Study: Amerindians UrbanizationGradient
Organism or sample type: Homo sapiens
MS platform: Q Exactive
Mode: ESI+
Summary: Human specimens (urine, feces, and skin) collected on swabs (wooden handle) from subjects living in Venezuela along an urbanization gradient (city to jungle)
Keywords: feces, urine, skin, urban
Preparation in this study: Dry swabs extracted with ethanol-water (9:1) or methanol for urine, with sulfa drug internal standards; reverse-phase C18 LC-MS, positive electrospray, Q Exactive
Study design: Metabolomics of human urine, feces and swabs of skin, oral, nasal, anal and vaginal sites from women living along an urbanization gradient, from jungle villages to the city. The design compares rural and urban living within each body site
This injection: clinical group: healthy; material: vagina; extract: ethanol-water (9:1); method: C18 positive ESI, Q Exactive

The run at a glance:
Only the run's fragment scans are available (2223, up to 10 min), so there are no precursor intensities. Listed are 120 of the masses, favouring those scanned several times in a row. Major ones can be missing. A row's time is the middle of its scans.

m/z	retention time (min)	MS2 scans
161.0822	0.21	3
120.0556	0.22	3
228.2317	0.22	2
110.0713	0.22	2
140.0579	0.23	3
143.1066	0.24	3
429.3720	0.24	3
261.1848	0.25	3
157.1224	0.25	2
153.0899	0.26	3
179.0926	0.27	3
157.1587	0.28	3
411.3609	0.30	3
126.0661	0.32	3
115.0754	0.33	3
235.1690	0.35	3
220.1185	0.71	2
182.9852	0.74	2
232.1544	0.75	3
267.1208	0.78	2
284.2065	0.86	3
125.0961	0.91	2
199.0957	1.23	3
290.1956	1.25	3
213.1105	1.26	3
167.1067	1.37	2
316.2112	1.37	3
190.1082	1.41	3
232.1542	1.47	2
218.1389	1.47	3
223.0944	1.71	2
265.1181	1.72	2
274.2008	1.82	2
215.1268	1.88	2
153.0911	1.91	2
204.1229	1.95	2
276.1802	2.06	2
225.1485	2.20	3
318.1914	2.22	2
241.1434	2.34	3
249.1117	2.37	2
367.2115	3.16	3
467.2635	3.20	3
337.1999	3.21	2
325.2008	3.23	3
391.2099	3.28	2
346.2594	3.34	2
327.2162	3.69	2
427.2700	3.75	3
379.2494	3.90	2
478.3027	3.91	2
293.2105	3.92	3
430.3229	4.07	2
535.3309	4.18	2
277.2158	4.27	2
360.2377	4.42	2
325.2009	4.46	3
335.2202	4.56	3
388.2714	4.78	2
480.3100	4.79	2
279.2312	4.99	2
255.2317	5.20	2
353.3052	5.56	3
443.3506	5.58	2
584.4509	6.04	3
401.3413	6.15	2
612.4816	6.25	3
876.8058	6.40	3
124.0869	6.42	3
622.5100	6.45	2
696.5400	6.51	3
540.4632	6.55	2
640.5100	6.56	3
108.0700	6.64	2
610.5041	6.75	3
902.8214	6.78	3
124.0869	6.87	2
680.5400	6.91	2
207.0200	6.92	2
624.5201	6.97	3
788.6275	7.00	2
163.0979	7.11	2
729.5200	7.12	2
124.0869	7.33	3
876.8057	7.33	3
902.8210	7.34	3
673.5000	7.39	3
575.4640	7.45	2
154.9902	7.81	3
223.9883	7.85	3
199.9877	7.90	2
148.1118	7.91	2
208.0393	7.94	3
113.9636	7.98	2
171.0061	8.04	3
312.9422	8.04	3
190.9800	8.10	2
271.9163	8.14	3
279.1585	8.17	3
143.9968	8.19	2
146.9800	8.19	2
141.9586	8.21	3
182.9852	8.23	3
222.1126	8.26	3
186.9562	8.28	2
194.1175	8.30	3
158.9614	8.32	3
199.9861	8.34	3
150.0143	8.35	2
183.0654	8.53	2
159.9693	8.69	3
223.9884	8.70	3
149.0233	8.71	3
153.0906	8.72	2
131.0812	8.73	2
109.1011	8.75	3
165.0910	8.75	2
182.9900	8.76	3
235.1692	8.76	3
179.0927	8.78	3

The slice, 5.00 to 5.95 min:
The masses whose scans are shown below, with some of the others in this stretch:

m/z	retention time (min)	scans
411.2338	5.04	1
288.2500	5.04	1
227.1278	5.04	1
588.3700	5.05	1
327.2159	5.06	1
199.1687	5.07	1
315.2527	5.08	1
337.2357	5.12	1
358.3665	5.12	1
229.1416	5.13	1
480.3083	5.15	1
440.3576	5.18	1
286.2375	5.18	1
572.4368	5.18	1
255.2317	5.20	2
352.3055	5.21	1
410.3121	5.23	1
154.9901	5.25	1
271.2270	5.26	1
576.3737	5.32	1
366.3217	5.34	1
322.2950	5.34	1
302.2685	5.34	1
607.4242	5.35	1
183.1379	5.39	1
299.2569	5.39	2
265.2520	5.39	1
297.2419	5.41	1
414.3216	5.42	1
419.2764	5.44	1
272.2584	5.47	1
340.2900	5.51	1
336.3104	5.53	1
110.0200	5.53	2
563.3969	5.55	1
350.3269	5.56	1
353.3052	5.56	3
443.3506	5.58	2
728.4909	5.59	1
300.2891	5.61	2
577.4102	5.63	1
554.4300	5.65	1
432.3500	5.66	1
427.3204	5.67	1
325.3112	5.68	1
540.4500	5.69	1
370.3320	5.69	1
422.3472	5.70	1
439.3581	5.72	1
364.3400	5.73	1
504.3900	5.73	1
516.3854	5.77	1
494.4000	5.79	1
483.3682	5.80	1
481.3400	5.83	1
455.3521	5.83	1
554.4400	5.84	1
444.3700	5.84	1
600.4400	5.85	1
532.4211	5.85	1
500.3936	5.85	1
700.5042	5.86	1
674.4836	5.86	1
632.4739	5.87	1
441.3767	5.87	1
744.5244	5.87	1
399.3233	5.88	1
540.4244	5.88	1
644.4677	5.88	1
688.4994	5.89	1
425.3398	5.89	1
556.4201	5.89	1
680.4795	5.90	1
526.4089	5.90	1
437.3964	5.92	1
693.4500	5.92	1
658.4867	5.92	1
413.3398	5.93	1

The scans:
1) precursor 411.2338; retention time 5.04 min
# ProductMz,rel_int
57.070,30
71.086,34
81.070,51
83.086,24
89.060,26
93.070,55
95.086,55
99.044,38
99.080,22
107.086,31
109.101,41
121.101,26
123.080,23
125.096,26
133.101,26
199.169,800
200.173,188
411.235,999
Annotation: Ion C20H36NaO7+, likely [M+Na]+ of C20H36O7; structure open. A better scan would help confirm this. Confidence 0.71.
Annotated peaks: 411.235 precursor; 199.169 C12H23O2+; 109.101 C8H13+; 99.044 C5H7O2+; 95.086 C7H11+; 93.070 C7H9+; 81.070 C6H9+; 71.086 C5H11+

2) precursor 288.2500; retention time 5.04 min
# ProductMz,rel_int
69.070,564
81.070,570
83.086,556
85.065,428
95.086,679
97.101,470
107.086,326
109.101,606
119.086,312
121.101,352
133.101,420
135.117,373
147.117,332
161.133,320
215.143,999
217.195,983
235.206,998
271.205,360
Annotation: Small ions: 83.086 C6H11+, 81.070 C6H9+, 69.070 C5H9+. Formula: undetermined. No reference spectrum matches.

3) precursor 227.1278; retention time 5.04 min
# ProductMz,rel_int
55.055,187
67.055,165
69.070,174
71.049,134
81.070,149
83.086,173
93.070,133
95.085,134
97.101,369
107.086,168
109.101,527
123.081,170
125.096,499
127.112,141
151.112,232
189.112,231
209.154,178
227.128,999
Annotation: Ion C12H19O4+, likely [M+H]+ of C12H18O4; structure open. Confidence 0.75.
Annotated peaks: 227.128 precursor; 189.112 C9H17O4+; 151.112 C10H15O+; 127.112 C8H15O+; 109.101 C8H13+; 107.086 C8H11+; 97.101 C7H13+; 95.085 C7H11+; 93.070 C7H9+; 83.086 C6H11+; 81.070 C6H9+; 71.049 C4H7O+; 69.070 C5H9+; 67.055 C5H7+; 55.055 C4H7+

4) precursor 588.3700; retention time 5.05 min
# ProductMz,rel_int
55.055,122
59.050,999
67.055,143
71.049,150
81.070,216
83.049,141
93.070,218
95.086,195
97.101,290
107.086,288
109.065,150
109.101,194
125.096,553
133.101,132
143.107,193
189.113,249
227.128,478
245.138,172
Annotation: Ion C30H54NO10+, likely [M+NH4]+ of C30H50O10; structure open. Confidence 0.87.
Annotated peaks: 245.138 C12H21O5+; 227.128 C12H19O4+; 189.113 C9H17O4+; 143.107 C8H15O2+; 109.101 C8H13+; 109.065 C7H9O+; 107.086 C8H11+; 97.101 C7H13+; 95.086 C7H11+; 93.070 C7H9+; 83.049 C5H7O+; 81.070 C6H9+; 71.049 C4H7O+; 67.055 C5H7+; 59.050 C3H7O+; 55.055 C4H7+

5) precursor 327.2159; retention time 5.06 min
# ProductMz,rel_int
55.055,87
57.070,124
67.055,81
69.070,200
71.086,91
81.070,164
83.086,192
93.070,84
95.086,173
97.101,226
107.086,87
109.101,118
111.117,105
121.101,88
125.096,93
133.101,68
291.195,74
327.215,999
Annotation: Best ion formula, uncertain: C16H32NaO5+. A better scan would help confirm this. Confidence 0.71.
Annotated peaks: 327.215 precursor; 111.117 C8H15+; 109.101 C8H13+; 107.086 C8H11+; 97.101 C7H13+; 95.086 C7H11+; 93.070 C7H9+; 83.086 C6H11+; 81.070 C6H9+; 71.086 C5H11+; 69.070 C5H9+; 67.055 C5H7+; 57.070 C4H9+; 55.055 C4H7+

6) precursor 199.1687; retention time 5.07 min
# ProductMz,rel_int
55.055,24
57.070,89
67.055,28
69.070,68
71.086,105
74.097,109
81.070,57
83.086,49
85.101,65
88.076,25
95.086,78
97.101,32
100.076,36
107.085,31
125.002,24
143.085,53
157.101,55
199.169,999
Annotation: Ion C12H23O2+, likely [M+H]+ of C12H22O2; structure open. Confidence 0.75.
Annotated peaks: 199.169 precursor; 107.085 C8H11+; 97.101 C7H13+; 95.086 C7H11+; 85.101 C6H13+; 83.086 C6H11+; 81.070 C6H9+; 71.086 C5H11+; 69.070 C5H9+; 67.055 C5H7+; 57.070 C4H9+; 55.055 C4H7+

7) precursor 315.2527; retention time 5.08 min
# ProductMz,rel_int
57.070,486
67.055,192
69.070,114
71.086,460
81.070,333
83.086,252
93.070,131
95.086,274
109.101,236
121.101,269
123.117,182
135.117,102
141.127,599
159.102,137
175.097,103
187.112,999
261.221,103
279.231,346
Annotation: Ion C18H35O4+, likely [M+H]+ of C18H34O4; structure open. Confidence 0.97.
Annotated peaks: 279.231 C18H31O2+; 261.221 C18H29O+; 175.097 C8H15O4+; 159.102 C8H15O3+; 141.127 C9H17O+; 135.117 C10H15+; 123.117 C9H15+; 109.101 C8H13+; 95.086 C7H11+; 93.070 C7H9+; 83.086 C6H11+; 81.070 C6H9+; 71.086 C5H11+; 69.070 C5H9+; 67.055 C5H7+; 57.070 C4H9+

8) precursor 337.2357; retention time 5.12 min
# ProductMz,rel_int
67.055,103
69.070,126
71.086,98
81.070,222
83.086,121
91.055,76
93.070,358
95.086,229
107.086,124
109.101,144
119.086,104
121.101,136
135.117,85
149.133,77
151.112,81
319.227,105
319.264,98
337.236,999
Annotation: Appears at about the same time as scan 7, and together they fit one molecule, C18H34O4, as [M+H]+ there and [M+Na]+ here. A weak lead: FA 18:1;O2, C18H34O4, [M+Na]+. Confidence 0.53.
Annotated peaks: 337.236 precursor; 151.112 C10H15O+; 149.133 C11H17+; 135.117 C10H15+; 119.086 C9H11+; 109.101 C8H13+; 107.086 C8H11+; 95.086 C7H11+; 93.070 C7H9+; 91.055 C7H7+; 83.086 C6H11+; 81.070 C6H9+; 71.086 C5H11+; 69.070 C5H9+; 67.055 C5H7+

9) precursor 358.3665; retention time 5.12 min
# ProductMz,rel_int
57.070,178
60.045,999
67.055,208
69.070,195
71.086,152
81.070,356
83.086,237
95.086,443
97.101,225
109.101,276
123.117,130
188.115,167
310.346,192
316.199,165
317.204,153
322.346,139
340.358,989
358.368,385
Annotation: Ion C22H48NO2+, likely [M+H]+ of C22H47NO2; structure open. Confidence 0.95.
Annotated peaks: 358.368 precursor; 340.358 C22H46NO+; 322.346 C22H44N+; 310.346 C21H44N+; 123.117 C9H15+; 109.101 C8H13+; 97.101 C7H13+; 95.086 C7H11+; 83.086 C6H11+; 81.070 C6H9+; 71.086 C5H11+; 69.070 C5H9+; 67.055 C5H7+; 60.045 C2H6NO+; 57.070 C4H9+

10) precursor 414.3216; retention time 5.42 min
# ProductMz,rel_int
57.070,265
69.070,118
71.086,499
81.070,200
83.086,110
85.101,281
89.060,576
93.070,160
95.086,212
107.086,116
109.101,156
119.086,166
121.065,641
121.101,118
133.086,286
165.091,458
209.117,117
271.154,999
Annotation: [M+NH4]+ of C23H40O5; a weak lead is nonoxynol 4, CCCCCCCCCc1ccc(OCCOCCOCCOCCO)cc1 or something close to it. Confidence 0.50.
Annotated peaks: 271.154 C14H23O5+; 209.117 C12H17O3+; 165.091 C10H13O2+; 121.065 C8H9O+; 119.086 C9H11+; 109.101 C8H13+; 107.086 C8H11+; 95.086 C7H11+; 93.070 C7H9+; 85.101 C6H13+; 83.086 C6H11+; 81.070 C6H9+; 71.086 C5H11+; 69.070 C5H9+; 57.070 C4H9+

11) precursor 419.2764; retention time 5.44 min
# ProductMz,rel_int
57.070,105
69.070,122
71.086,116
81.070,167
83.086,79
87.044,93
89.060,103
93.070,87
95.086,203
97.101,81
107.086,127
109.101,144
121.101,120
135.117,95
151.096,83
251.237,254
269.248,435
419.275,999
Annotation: Appears at about the same time as scan 10, and together they fit one molecule, C23H40O5, as [M+NH4]+ there and [M+Na]+ here. So this ion is probably C23H40NaO5+.
Annotated peaks: 419.275 precursor; 269.248 C17H33O2+; 251.237 C17H31O+; 151.096 C6H15O4+; 135.117 C10H15+; 109.101 C8H13+; 107.086 C8H11+; 97.101 C7H13+; 95.086 C7H11+; 93.070 C7H9+; 87.044 C4H7O2+; 83.086 C6H11+; 81.070 C6H9+; 71.086 C5H11+; 69.070 C5H9+; 57.070 C4H9+

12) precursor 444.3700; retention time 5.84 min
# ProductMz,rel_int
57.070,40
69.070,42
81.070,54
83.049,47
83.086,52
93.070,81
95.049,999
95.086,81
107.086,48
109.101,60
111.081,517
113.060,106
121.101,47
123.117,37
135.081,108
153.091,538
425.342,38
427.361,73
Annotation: Best ion formula, uncertain: C25H50NO5+. Confidence 0.69.
Annotated peaks: 153.091 C9H13O2+; 135.081 C9H11O+; 113.060 C6H9O2+; 111.081 C7H11O+; 109.101 C8H13+; 107.086 C8H11+; 95.086 C7H11+; 95.049 C6H7O+; 93.070 C7H9+; 83.086 C6H11+; 83.049 C5H7O+; 81.070 C6H9+; 69.070 C5H9+

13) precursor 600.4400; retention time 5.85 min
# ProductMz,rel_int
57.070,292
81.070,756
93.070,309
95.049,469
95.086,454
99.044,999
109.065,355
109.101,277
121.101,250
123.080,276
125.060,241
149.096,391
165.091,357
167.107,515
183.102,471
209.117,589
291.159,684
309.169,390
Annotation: Small ions: 109.101 C8H13+, 95.086 C7H11+, 93.070 C7H9+, 81.070 C6H9+, 57.070 C4H9+. Tentative formulas, best first: C33H63NO6P+, score 0.23. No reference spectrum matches.

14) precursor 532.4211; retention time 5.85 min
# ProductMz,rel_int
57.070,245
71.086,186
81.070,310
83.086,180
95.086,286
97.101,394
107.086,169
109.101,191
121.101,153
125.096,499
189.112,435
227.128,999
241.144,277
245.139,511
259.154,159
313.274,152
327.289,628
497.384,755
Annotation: Best ion formula, uncertain: C29H58NO7+.
Annotated peaks: 497.384 C29H53O6+; 327.289 C20H39O3+; 313.274 C19H37O3+; 259.154 C13H23O5+; 245.139 C12H21O5+; 241.144 C13H21O4+; 227.128 C12H19O4+; 189.112 C9H17O4+; 109.101 C8H13+; 107.086 C8H11+; 97.101 C7H13+; 95.086 C7H11+; 83.086 C6H11+; 81.070 C6H9+; 71.086 C5H11+; 57.070 C4H9+

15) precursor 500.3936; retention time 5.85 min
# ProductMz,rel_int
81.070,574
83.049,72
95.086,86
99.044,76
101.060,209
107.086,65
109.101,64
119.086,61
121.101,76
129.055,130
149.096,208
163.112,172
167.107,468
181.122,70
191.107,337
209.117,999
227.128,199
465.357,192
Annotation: Best ion formula, uncertain: C28H54NO6+. A better scan would help confirm this. Confidence 0.79.
Annotated peaks: 465.357 C28H49O5+; 227.128 C12H19O4+; 209.117 C12H17O3+; 191.107 C12H15O2+; 181.122 C11H17O2+; 167.107 C10H15O2+; 163.112 C11H15O+; 149.096 C10H13O+; 129.055 C6H9O3+; 119.086 C9H11+; 109.101 C8H13+; 107.086 C8H11+; 101.060 C5H9O2+; 99.044 C5H7O2+; 95.086 C7H11+; 83.049 C5H7O+; 81.070 C6H9+

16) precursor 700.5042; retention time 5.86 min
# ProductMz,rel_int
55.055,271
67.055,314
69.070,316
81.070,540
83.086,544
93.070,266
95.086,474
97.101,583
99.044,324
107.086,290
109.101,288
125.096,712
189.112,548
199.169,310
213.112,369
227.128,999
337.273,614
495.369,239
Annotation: Best ion formula, uncertain: C38H70NO10+.
Annotated peaks: 495.369 C29H51O6+; 337.273 C21H37O3+; 227.128 C12H19O4+; 213.112 C11H17O4+; 199.169 C12H23O2+; 189.112 C9H17O4+; 109.101 C8H13+; 107.086 C8H11+; 99.044 C5H7O2+; 97.101 C7H13+; 95.086 C7H11+; 93.070 C7H9+; 83.086 C6H11+; 81.070 C6H9+; 69.070 C5H9+; 67.055 C5H7+; 55.055 C4H7+

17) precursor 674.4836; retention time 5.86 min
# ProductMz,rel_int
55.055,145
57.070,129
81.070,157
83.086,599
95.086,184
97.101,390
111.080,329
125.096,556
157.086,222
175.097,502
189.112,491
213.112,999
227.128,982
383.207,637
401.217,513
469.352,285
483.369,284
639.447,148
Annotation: Best ion formula, uncertain: C36H68NO10+.
Annotated peaks: 639.447 C36H63O9+; 483.369 C28H51O6+; 469.352 C27H49O6+; 401.217 C20H33O8+; 227.128 C12H19O4+; 213.112 C11H17O4+; 189.112 C9H17O4+; 175.097 C8H15O4+; 157.086 C8H13O3+; 111.080 C7H11O+; 97.101 C7H13+; 95.086 C7H11+; 83.086 C6H11+; 81.070 C6H9+; 57.070 C4H9+; 55.055 C4H7+

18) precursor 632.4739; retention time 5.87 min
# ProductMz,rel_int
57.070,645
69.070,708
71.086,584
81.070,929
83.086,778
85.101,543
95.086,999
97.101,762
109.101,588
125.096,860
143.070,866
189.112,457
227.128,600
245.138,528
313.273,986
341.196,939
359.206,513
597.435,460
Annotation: Best ion formula, uncertain: C34H66NO9+.
Annotated peaks: 597.435 C34H61O8+; 359.206 C18H31O7+; 341.196 C18H29O6+; 313.273 C19H37O3+; 245.138 C12H21O5+; 227.128 C12H19O4+; 189.112 C9H17O4+; 143.070 C7H11O3+; 109.101 C8H13+; 97.101 C7H13+; 95.086 C7H11+; 85.101 C6H13+; 83.086 C6H11+; 81.070 C6H9+; 71.086 C5H11+; 69.070 C5H9+; 57.070 C4H9+

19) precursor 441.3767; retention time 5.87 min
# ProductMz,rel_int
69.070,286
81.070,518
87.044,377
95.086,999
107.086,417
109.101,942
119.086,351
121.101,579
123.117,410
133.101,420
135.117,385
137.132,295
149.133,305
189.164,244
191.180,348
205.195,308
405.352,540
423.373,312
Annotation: Small ions: 149.133 C11H17+, 137.132 C10H17+, 135.117 C10H15+, 123.117 C9H15+, 119.086 C9H11+, 109.101 C8H13+, 107.086 C8H11+, 95.086 C7H11+, 87.044 C4H7O2+, 81.070 C6H9+, 69.070 C5H9+. Formula: undetermined. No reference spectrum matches.

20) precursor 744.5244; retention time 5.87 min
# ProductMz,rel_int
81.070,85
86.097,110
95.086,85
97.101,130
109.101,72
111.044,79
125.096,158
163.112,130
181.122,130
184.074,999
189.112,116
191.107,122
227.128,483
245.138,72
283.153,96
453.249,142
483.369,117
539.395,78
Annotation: Small ions: 109.101 C8H13+, 97.101 C7H13+, 95.086 C7H11+, 86.097 C5H12N+, 81.070 C6H9+. Formula: undetermined. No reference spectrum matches.

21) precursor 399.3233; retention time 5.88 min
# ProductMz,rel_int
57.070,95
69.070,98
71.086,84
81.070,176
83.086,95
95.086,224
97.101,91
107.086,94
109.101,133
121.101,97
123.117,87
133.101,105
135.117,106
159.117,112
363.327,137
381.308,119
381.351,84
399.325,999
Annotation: Best ion formula, uncertain: C27H43O2+. A better scan would help confirm this. Confidence 0.89.
Annotated peaks: 399.325 precursor; 159.117 C12H15+; 135.117 C10H15+; 123.117 C9H15+; 109.101 C8H13+; 107.086 C8H11+; 97.101 C7H13+; 95.086 C7H11+; 83.086 C6H11+; 81.070 C6H9+; 71.086 C5H11+; 69.070 C5H9+; 57.070 C4H9+

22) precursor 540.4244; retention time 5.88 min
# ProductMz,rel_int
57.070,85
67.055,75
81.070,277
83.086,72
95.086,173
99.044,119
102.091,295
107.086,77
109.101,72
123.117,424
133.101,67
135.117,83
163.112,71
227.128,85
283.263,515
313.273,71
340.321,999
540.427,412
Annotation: Ion C31H58NO6+, likely [M+H]+ of C31H57NO6; structure open. Confidence 0.78.
Ranked candidates for C31H57NO6 [M+H]+: CCCCCCCCCCCCCCCC(=O)OCCN1C(C)(C)CC(OC(=O)CCC(=O)O)CC1(C)C (in silico) (18%); not listed (82%)
Annotated peaks: 540.427 precursor; 340.321 C21H42NO2+; 313.273 C19H37O3+; 283.263 C18H35O2+; 227.128 C12H19O4+; 163.112 C11H15O+; 135.117 C10H15+; 123.117 C9H15+; 109.101 C8H13+; 107.086 C8H11+; 102.091 C5H12NO+; 99.044 C5H7O2+; 95.086 C7H11+; 83.086 C6H11+; 81.070 C6H9+; 67.055 C5H7+; 57.070 C4H9+

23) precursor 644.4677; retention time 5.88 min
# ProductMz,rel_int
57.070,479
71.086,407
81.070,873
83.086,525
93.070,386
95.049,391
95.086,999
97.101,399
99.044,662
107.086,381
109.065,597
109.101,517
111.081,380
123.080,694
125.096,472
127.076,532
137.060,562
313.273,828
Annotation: Ion C35H66NO9+, likely [M+NH4]+ of C35H62O9; structure open. Confidence 0.77.
Annotated peaks: 313.273 C19H37O3+; 137.060 C8H9O2+; 127.076 C7H11O2+; 111.081 C7H11O+; 109.101 C8H13+; 109.065 C7H9O+; 107.086 C8H11+; 99.044 C5H7O2+; 97.101 C7H13+; 95.086 C7H11+; 95.049 C6H7O+; 93.070 C7H9+; 83.086 C6H11+; 81.070 C6H9+; 71.086 C5H11+; 57.070 C4H9+

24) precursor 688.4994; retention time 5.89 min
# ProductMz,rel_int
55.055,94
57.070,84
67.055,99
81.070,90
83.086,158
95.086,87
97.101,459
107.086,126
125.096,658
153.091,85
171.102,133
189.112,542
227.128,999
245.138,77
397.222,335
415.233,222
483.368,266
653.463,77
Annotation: Best ion formula, uncertain: C37H70NO10+.
Annotated peaks: 653.463 C37H65O9+; 483.368 C28H51O6+; 415.233 C21H35O8+; 245.138 C12H21O5+; 227.128 C12H19O4+; 189.112 C9H17O4+; 171.102 C9H15O3+; 153.091 C9H13O2+; 107.086 C8H11+; 97.101 C7H13+; 95.086 C7H11+; 83.086 C6H11+; 81.070 C6H9+; 67.055 C5H7+; 57.070 C4H9+; 55.055 C4H7+

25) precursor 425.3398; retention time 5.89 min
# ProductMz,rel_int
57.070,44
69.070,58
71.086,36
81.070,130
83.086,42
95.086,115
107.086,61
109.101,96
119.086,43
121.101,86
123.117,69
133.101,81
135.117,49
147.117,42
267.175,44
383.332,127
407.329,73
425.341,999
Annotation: Ion formula C29H45O2+; adduct and structure open. Confidence 0.97. Class: Steroids and steroid derivatives. A better scan would help confirm this.
Annotated peaks: 425.341 precursor; 407.329 C29H43O+; 383.332 C27H43O+; 267.175 C19H23O+; 147.117 C11H15+; 135.117 C10H15+; 123.117 C9H15+; 119.086 C9H11+; 109.101 C8H13+; 107.086 C8H11+; 95.086 C7H11+; 83.086 C6H11+; 81.070 C6H9+; 71.086 C5H11+; 69.070 C5H9+; 57.070 C4H9+

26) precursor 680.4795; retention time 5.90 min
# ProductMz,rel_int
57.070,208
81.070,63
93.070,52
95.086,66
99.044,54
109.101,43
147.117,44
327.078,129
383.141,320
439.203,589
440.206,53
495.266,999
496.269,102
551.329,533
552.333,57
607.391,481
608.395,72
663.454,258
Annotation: [M+NH4]+ of C42H63O4P, probably Tris(2,4-di-tert-butylphenyl)phosphate, CC(C)(C)c1ccc(OP(=O)(Oc2ccc(C(C)(C)C)cc2C(C)(C)C)Oc2ccc(C(C)(C)C)cc2C(C)(C)C)c(C(C)(C)C)c1. Confidence 0.84. Class: Organic phosphoric acids and derivatives.
Ranked candidates for C42H63O4P [M+NH4]+: Tris(2,4-di-tert-butylphenyl)phosphate, CC(C)(C)c1ccc(OP(=O)(Oc2ccc(C(C)(C)C)cc2C(C)(C)C)Oc2ccc(C(C)(C)C)cc2C(C)(C)C)c(C(C)(C)C)c1 (84%); not listed (16%)
Annotated peaks: 663.454 C42H64O4P+; 607.391 C38H56O4P+; 551.329 C34H48O4P+; 495.266 C30H40O4P+; 439.203 C26H32O4P+; 383.141 C22H24O4P+; 327.078 C18H16O4P+; 147.117 C11H15+; 109.101 C8H13+; 95.086 C7H11+; 93.070 C7H9+; 81.070 C6H9+; 57.070 C4H9+ (*C(C)(C)C)

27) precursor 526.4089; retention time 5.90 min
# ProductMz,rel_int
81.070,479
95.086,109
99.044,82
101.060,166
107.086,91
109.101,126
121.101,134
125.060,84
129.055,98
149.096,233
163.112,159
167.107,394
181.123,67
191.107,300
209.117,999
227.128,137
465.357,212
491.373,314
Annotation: Ion C30H56NO6+, likely [M+NH4]+ of C30H52O6; structure open. Confidence 0.78.
Annotated peaks: 491.373 C30H51O5+; 465.357 C28H49O5+; 227.128 C12H19O4+; 209.117 C12H17O3+; 191.107 C12H15O2+; 181.123 C11H17O2+; 167.107 C10H15O2+; 163.112 C11H15O+; 149.096 C10H13O+; 129.055 C6H9O3+; 125.060 C7H9O2+; 109.101 C8H13+; 107.086 C8H11+; 101.060 C5H9O2+; 99.044 C5H7O2+; 95.086 C7H11+; 81.070 C6H9+

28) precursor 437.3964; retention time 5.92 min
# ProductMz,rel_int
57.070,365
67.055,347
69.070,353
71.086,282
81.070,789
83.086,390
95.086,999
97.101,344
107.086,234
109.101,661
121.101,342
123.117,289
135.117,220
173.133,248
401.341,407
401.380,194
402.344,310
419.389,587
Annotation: A weak lead: FA 28:2;O, C28H52O3, [M+H]+. Confidence 0.57.
Annotated peaks: 419.389 C28H51O2+; 401.380 C28H49O+; 173.133 C13H17+; 135.117 C10H15+; 123.117 C9H15+; 109.101 C8H13+; 107.086 C8H11+; 97.101 C7H13+; 95.086 C7H11+; 83.086 C6H11+; 81.070 C6H9+; 71.086 C5H11+; 69.070 C5H9+; 67.055 C5H7+; 57.070 C4H9+

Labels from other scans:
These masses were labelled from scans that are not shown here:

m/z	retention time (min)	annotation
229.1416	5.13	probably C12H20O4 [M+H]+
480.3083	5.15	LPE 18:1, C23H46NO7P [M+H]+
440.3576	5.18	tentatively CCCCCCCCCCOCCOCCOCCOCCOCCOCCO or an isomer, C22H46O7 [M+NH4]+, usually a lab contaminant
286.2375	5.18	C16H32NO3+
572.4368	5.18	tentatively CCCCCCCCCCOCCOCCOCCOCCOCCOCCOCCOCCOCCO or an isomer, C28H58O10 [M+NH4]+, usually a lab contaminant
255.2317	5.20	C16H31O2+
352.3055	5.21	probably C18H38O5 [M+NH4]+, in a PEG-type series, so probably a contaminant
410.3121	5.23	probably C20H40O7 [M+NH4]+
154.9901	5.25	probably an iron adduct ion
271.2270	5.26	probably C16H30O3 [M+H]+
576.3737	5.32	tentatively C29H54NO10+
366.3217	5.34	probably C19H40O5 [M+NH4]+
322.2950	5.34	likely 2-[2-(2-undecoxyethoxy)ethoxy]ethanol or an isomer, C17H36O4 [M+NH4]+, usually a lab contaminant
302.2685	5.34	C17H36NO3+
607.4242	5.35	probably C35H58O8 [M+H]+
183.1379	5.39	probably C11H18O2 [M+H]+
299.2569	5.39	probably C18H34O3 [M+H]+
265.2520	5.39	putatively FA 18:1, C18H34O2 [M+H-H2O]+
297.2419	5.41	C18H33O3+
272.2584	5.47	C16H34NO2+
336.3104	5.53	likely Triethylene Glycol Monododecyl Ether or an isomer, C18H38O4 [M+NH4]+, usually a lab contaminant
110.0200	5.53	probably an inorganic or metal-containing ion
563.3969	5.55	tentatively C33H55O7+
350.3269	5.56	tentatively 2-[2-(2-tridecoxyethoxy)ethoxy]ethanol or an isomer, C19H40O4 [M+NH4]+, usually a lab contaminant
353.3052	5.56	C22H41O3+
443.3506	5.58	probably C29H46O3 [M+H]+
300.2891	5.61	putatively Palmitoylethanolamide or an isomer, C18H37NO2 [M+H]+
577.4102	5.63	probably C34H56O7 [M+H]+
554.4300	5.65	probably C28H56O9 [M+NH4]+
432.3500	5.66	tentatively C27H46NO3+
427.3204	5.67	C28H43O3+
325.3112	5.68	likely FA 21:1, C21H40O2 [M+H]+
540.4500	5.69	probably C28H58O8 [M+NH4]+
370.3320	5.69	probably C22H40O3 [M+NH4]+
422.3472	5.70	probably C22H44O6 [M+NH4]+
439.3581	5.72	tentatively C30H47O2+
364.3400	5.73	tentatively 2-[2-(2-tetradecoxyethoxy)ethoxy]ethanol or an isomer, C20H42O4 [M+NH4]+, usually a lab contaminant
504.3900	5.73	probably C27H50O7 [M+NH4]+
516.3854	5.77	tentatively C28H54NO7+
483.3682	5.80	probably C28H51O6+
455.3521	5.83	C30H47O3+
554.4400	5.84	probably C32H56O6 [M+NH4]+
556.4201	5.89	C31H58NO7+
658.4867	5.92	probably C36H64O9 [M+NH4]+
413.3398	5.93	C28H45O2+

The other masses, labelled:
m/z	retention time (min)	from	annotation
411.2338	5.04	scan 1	probably C20H36O7 [M+Na]+
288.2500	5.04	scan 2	unknown
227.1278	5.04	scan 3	probably C12H18O4 [M+H]+
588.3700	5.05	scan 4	probably C30H50O10 [M+NH4]+
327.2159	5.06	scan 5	tentatively C16H32NaO5+
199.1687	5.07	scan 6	probably C12H22O2 [M+H]+
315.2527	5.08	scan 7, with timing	probably [M+H]+ of the molecule that gives 337.2357 (tentatively FA 18:1;O2)
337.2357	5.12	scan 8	tentatively FA 18:1;O2, C18H34O4 [M+Na]+
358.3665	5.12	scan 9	probably C22H47NO2 [M+H]+
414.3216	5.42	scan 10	tentatively nonoxynol 4 or an isomer, C23H40O5 [M+NH4]+, usually a lab contaminant
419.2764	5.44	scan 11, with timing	probably [M+Na]+ of the molecule that gives 414.3216 (tentatively nonoxynol 4 or an isomer), usually a lab contaminant
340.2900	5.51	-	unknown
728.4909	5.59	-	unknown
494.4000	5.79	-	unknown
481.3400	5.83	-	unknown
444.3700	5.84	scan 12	tentatively C25H50NO5+
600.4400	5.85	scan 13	unknown
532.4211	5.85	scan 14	tentatively C29H58NO7+
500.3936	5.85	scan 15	tentatively C28H54NO6+
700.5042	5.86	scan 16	tentatively C38H70NO10+
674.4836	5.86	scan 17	tentatively C36H68NO10+
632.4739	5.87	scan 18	tentatively C34H66NO9+
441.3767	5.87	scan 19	unknown
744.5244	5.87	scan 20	unknown
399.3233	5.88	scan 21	tentatively C27H43O2+
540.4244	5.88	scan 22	probably C31H57NO6 [M+H]+, in a PEG-type series, so probably a contaminant
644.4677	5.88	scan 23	probably C35H62O9 [M+NH4]+
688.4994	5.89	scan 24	tentatively C37H70NO10+
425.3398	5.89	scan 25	probably C29H45O2+
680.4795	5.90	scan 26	likely Tris(2,4-di-tert-butylphenyl)phosphate, C42H63O4P [M+NH4]+, usually a lab contaminant
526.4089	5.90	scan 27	probably C30H52O6 [M+NH4]+
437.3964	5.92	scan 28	tentatively FA 28:2;O, C28H52O3 [M+H]+
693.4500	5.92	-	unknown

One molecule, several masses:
- At 5.12 min, 2 masses probably come from one molecule, tentatively FA 18:1;O2 (C18H34O4): 337.2357 [M+Na]+ and 315.2527 [M+H]+.
- At 5.42 min, 2 masses probably come from one molecule, tentatively nonoxynol 4 or an isomer (C23H40O5), usually a lab contaminant: 414.3216 [M+NH4]+ and 419.2764 [M+Na]+.